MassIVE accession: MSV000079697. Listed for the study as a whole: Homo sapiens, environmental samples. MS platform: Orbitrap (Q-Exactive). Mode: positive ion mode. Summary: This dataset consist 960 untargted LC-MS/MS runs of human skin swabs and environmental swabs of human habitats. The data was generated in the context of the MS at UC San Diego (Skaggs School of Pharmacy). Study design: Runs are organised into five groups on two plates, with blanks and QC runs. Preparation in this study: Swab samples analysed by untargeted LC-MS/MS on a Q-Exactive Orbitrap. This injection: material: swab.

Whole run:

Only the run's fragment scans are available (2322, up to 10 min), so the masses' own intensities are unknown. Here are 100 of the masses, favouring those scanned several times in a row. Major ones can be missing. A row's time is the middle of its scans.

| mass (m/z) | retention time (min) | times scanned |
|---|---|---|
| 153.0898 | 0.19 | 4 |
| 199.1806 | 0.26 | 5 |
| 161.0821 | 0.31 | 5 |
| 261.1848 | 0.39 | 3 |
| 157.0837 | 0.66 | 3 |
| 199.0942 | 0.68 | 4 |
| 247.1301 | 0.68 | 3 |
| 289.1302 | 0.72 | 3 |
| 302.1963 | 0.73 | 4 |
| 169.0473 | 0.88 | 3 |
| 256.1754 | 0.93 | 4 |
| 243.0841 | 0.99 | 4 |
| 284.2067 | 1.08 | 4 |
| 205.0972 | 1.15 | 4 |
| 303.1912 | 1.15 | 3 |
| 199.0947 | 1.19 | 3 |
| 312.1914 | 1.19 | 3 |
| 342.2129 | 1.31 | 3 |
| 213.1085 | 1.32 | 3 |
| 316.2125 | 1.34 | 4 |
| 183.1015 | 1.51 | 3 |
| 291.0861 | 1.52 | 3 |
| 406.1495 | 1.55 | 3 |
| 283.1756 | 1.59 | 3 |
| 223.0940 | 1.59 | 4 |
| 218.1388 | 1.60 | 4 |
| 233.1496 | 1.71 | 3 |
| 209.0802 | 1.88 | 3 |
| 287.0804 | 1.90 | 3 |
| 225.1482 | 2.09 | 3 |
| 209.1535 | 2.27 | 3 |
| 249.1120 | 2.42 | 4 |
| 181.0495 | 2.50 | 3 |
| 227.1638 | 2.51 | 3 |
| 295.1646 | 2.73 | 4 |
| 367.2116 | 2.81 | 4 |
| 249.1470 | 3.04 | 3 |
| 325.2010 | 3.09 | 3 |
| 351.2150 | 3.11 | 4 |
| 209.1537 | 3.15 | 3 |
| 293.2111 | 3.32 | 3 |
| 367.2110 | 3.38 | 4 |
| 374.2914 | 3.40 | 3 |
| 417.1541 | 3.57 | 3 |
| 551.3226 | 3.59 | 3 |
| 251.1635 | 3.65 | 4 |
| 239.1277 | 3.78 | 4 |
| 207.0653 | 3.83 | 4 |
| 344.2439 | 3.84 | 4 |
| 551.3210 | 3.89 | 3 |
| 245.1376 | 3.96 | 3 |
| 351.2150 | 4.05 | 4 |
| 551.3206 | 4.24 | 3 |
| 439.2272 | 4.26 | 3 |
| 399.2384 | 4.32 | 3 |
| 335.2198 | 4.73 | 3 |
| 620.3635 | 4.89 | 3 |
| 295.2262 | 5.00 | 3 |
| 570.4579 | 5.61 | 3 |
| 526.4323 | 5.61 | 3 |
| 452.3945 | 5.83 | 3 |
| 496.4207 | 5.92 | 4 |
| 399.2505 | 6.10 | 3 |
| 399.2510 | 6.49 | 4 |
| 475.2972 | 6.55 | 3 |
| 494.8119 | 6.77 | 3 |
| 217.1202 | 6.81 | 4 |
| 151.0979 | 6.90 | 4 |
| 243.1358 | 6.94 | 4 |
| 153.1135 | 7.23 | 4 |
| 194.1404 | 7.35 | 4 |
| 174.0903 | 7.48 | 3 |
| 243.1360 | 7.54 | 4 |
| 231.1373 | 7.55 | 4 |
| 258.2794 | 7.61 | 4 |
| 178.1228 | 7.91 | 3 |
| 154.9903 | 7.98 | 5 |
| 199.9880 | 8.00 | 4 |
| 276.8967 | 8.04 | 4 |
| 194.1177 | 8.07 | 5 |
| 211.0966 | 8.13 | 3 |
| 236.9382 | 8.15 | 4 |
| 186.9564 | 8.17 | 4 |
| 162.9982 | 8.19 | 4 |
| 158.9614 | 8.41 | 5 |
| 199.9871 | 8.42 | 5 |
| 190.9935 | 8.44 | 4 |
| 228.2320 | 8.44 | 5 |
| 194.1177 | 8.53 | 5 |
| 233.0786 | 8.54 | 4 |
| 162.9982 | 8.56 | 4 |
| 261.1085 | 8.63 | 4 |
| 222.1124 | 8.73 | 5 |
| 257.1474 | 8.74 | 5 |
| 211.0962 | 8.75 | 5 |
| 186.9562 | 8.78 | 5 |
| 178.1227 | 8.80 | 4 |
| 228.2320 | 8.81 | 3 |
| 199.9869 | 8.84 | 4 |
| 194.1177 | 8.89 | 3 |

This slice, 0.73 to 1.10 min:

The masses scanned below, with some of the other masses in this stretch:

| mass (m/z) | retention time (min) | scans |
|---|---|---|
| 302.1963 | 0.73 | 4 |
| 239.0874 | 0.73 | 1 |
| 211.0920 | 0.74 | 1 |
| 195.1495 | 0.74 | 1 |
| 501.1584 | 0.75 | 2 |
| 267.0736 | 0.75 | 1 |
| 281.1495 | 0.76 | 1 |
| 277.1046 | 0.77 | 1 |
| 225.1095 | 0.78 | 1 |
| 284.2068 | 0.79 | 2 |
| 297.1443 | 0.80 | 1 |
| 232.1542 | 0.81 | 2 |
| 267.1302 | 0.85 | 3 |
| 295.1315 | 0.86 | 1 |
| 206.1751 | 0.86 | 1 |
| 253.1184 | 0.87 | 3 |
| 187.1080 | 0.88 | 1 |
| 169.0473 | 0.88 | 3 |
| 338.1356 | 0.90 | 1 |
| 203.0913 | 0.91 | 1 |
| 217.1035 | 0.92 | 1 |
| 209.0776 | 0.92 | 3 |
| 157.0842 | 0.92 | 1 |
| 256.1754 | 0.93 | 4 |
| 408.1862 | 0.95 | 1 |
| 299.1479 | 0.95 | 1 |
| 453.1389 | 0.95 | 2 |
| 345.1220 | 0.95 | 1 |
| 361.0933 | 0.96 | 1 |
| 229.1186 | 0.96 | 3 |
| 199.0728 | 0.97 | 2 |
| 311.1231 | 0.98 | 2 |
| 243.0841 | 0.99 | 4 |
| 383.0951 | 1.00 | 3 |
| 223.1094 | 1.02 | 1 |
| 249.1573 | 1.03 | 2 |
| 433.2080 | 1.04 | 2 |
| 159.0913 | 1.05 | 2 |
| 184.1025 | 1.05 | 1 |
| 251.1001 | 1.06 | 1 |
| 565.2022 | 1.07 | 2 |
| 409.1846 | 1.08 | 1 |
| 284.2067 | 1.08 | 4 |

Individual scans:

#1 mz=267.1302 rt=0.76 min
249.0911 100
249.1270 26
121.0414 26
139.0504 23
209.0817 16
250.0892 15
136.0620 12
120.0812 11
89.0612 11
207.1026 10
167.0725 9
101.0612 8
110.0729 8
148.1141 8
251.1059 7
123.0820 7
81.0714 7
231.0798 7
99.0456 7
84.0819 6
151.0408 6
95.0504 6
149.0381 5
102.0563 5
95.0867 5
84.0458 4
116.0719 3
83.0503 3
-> Low-mass fragments fit 136.0620 C5H6N5+.

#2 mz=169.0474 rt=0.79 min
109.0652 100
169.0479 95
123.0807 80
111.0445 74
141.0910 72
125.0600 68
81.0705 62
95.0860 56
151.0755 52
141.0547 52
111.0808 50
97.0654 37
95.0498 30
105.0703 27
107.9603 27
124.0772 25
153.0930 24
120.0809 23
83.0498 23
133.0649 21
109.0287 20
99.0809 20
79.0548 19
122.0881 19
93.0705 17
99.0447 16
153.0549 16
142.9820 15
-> Low-mass fragments fit 99.0447 C5H7O2+, 97.0654 C6H9O+, 83.0498 C5H7O+.

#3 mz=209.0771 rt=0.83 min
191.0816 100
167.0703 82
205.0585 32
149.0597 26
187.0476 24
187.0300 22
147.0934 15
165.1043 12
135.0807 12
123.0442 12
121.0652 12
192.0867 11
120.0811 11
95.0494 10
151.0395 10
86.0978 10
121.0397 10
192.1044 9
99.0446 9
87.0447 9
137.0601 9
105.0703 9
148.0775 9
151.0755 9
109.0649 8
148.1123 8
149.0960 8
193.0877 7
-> Low-mass fragments fit 109.0649 C7H9O+, 99.0446 C5H7O2+, 95.0494 C6H7O+, 87.0447 C4H7O2+.

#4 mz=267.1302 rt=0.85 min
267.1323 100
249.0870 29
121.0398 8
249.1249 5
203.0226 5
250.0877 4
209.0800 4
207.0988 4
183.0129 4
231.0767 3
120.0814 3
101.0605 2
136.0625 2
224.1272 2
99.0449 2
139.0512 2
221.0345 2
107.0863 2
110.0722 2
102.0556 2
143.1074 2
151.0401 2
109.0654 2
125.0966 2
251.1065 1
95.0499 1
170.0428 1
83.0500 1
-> Low-mass fragments fit 109.0654 C7H9O+, 102.0556 C4H8NO2+.

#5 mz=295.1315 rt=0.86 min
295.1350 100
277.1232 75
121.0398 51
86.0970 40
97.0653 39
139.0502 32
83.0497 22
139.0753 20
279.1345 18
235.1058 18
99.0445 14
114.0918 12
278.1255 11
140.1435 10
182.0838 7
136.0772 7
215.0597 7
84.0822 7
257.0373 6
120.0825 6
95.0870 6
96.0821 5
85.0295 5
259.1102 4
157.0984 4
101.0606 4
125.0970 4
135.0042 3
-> Formula candidates: C11H23N2O5S+ 0.73. The first would be C11H22N2O5S as [M+H]+. Assuming C11H23N2O5S+: fragments: 277.1232 C11H21N2O4S+, 157.0984 C7H13N2O2+, 140.1435 C9H18N+, 139.0753 C8H11O2+, 139.0502 C6H7N2O2+, 135.0042 C2H3N2O5+, 121.0398 C6H5N2O+, 114.0918 C6H12NO+, 101.0606 C5H9O2+, 99.0445 C5H7O2+, 97.0653 C6H9O+, 86.0970 C5H12N+, 85.0295 C4H5O2+, 83.0497 C5H7O+.

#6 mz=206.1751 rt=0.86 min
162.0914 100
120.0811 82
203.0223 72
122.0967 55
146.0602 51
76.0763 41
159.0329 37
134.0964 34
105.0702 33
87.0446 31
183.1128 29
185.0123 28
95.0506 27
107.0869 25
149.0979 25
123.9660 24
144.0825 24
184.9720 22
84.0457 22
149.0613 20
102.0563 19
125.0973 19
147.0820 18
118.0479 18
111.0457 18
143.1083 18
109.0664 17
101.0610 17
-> Tentative composition C10H24NO3+. A better scan would help confirm this. Some main peaks are unassigned, so the spectrum may be mixed.

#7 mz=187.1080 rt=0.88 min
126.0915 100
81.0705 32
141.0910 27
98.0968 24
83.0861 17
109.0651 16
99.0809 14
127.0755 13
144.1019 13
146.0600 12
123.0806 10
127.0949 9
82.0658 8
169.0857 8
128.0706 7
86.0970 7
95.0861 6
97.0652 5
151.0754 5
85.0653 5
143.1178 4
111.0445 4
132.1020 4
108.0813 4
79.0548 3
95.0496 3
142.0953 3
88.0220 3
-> Ion C8H15N2O3+, likely [M+H]+ of C8H14N2O3; structure open.
Peaks: m/z 81.0705 C6H9+; m/z 82.0658 C5H8N+; m/z 83.0861 C6H11+; m/z 85.0653 C5H9O+; m/z 86.0970 C5H12N+; m/z 95.0861 C7H11+; m/z 97.0652 C6H9O+; m/z 98.0968 C6H12N+; m/z 99.0809 C6H11O+; m/z 109.0651 C7H9O+; m/z 111.0445 C6H7O2+; m/z 126.0915 C7H12NO+; m/z 127.0755 C7H11O2+; m/z 128.0706 C6H10NO2+; m/z 143.1178 C7H15N2O+; m/z 144.1019 C7H14NO2+

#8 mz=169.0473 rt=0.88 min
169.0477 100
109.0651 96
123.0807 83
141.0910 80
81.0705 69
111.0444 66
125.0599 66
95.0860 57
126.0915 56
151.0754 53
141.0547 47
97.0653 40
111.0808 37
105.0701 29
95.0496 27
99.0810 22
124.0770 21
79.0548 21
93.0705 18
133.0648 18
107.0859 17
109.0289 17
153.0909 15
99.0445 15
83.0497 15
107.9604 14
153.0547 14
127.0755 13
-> Low-mass fragments fit 99.0445 C5H7O2+, 97.0653 C6H9O+, 83.0497 C5H7O+.

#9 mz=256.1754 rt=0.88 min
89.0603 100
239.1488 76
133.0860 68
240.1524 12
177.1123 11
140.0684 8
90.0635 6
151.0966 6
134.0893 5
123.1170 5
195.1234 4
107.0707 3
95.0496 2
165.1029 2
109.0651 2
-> [M+NH4]+ of C10H22O6, probably pentaethylene glycol, OCCOCCOCCOCCOCCO.
Structure candidates for C10H22O6 [M+NH4]+, most likely first: pentaethylene glycol, OCCOCCOCCOCCOCCO (89%); none of these (11%)
Peaks: m/z 89.0603 C4H9O2+; m/z 123.1170 C9H15+; m/z 133.0860 C6H13O3+; m/z 151.0966 C6H15O4+; m/z 177.1123 C8H17O4+; m/z 195.1234 C8H19O5+; m/z 239.1488 C10H23O6+

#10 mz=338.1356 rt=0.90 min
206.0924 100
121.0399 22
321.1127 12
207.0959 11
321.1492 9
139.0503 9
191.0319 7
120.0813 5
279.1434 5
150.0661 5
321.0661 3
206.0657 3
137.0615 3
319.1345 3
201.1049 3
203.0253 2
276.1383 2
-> Low-mass fragments fit 139.0503 C6H7N2O2+, 120.0813 C8H10N+. Formula candidates: C16H16N7O2+ 0.09.

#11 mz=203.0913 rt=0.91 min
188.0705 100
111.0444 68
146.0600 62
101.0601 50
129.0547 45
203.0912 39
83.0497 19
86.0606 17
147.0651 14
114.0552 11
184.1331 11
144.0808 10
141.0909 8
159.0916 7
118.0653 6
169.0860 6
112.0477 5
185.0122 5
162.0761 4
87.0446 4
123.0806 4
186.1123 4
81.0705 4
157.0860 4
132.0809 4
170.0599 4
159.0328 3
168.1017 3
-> Tentative composition C9H15O5+.

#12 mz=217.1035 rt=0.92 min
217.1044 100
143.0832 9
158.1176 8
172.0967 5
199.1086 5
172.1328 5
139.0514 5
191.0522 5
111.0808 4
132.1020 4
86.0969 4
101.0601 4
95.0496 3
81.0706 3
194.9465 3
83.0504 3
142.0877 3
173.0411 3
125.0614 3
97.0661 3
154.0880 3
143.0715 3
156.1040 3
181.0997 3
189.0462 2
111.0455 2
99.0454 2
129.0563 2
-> Low-mass fragments fit 81.0706 C6H9+.

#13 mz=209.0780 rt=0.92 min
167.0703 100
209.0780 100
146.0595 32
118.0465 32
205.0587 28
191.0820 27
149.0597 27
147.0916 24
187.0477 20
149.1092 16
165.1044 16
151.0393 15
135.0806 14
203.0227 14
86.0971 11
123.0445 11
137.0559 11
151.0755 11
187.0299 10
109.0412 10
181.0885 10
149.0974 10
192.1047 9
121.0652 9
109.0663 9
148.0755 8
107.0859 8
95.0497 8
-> Low-mass fragments fit 107.0859 C8H11+, 95.0497 C6H7O+.

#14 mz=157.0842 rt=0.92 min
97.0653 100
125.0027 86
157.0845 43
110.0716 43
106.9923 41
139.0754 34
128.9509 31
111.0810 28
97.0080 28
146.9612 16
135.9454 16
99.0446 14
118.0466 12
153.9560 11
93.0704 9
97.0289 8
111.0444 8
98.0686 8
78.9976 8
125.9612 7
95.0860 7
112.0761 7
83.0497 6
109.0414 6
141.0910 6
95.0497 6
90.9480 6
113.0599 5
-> Tentative composition C6H14NaO3+. The call may need more than this one scan.

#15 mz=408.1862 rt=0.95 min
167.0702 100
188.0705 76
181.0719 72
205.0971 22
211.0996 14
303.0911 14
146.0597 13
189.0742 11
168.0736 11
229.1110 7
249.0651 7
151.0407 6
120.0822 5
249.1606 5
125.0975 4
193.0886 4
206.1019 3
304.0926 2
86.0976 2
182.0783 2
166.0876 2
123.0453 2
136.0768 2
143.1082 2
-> Composition C17H30NO10+; not identified further. A better scan would help confirm this.
Peaks: m/z 167.0702 C9H11O3+; m/z 181.0719 C6H13O6+; m/z 188.0705 C11H10NO2+; m/z 211.0996 C14H13NO+•

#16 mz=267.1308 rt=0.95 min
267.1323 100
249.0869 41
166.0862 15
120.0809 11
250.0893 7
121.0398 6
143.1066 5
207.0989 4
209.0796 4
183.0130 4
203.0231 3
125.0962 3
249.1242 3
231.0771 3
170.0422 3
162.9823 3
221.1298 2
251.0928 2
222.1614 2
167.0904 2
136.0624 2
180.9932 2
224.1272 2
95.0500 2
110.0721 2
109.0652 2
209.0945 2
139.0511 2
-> Tentative composition C11H20N2NaO4+. Another ion of the same compound would help confirm this.

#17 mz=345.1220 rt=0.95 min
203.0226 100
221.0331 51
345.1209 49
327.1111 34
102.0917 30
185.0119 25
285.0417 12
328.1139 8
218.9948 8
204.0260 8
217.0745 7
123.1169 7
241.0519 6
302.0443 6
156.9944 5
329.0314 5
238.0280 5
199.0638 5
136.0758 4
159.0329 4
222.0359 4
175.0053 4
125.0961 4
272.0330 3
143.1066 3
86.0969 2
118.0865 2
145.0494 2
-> Precursor loses H2O to 327.1111. Low-mass fragments fit 123.1169 C9H15+, 102.0917 C5H12NO+.

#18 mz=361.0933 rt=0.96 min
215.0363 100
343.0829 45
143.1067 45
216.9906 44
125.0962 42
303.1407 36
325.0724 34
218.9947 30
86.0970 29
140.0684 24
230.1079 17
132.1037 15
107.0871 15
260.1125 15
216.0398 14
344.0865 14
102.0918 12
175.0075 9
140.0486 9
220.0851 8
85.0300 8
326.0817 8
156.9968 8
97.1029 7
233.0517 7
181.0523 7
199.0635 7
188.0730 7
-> Precursor loses H2O to 343.0829, 2 H2O to 325.0724, C6H10O4 to 215.0363. Low-mass fragments fit 143.1067 C8H15O2+, 102.0918 C5H12NO+, 86.0970 C5H12N+. Commonly read as 86.0970 (leucine or isoleucine immonium), though other structures fit.

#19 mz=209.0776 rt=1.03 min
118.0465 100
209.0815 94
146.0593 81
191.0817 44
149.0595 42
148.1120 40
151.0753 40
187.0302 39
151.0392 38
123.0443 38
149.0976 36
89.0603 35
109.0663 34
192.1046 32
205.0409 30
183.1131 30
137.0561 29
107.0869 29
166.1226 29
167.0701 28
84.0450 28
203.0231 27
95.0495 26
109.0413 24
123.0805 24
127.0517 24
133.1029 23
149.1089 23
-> Low-mass fragments fit 95.0495 C6H7O+, 89.0603 C4H9O2+. Commonly read as 89.0603 (polyethylene glycol unit), though other structures fit.

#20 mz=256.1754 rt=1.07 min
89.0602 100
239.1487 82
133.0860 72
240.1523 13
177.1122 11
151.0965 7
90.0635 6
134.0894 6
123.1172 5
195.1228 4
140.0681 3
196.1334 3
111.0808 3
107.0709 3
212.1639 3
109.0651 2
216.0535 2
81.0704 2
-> [M+NH4]+ of C10H22O6, probably pentaethylene glycol, OCCOCCOCCOCCOCCO. Likely class: Organooxygen compounds.
Structure candidates for C10H22O6 [M+NH4]+, most likely first: pentaethylene glycol, OCCOCCOCCOCCOCCO (90%); none of these (10%)
Peaks: m/z 89.0602 C4H9O2+; m/z 123.1172 C9H15+; m/z 133.0860 C6H13O3+; m/z 151.0965 C6H15O4+; m/z 177.1122 C8H17O4+; m/z 195.1228 C8H19O5+; m/z 239.1487 C10H23O6+

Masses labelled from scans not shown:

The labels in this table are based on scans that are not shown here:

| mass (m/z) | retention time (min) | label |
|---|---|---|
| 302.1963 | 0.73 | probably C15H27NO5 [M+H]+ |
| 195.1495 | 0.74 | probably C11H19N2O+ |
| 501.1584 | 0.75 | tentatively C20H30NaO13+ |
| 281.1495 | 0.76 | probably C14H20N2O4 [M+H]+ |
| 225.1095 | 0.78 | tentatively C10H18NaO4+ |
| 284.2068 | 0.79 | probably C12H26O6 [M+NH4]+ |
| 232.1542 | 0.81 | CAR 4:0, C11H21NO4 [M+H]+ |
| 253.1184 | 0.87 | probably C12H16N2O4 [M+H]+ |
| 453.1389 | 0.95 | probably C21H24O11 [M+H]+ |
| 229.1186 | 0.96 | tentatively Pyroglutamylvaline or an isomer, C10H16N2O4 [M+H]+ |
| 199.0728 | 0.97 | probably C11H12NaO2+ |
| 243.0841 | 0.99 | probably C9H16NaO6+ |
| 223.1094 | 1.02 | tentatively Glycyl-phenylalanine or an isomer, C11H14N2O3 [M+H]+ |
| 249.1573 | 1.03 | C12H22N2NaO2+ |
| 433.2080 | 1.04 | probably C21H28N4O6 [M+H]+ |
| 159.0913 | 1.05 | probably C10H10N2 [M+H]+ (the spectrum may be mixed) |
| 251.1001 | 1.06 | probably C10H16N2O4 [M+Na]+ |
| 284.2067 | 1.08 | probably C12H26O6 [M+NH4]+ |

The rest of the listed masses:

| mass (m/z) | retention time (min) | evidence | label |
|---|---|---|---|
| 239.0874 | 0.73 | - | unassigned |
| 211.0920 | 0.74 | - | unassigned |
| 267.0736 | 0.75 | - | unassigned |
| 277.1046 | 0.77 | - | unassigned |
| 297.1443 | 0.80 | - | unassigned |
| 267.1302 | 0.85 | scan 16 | tentatively C11H20N2NaO4+ |
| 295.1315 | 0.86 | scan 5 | unassigned |
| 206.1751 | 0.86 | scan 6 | tentatively C10H24NO3+ (the spectrum may be mixed) |
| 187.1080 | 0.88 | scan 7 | probably C8H14N2O3 [M+H]+ |
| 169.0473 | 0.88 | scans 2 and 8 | unassigned |
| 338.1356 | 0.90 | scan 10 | unassigned |
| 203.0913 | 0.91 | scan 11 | tentatively C9H15O5+ |
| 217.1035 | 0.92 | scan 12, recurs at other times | unassigned (perhaps background, or a peak's tail) |
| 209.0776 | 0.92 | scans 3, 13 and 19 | unassigned |
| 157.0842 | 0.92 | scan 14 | tentatively C6H14NaO3+ |
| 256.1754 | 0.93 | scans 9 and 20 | likely pentaethylene glycol, C10H22O6 [M+NH4]+, usually a lab contaminant |
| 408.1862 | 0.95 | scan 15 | probably C17H30NO10+ |
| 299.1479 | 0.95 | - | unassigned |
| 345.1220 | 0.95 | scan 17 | unassigned |
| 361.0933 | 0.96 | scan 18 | unassigned |
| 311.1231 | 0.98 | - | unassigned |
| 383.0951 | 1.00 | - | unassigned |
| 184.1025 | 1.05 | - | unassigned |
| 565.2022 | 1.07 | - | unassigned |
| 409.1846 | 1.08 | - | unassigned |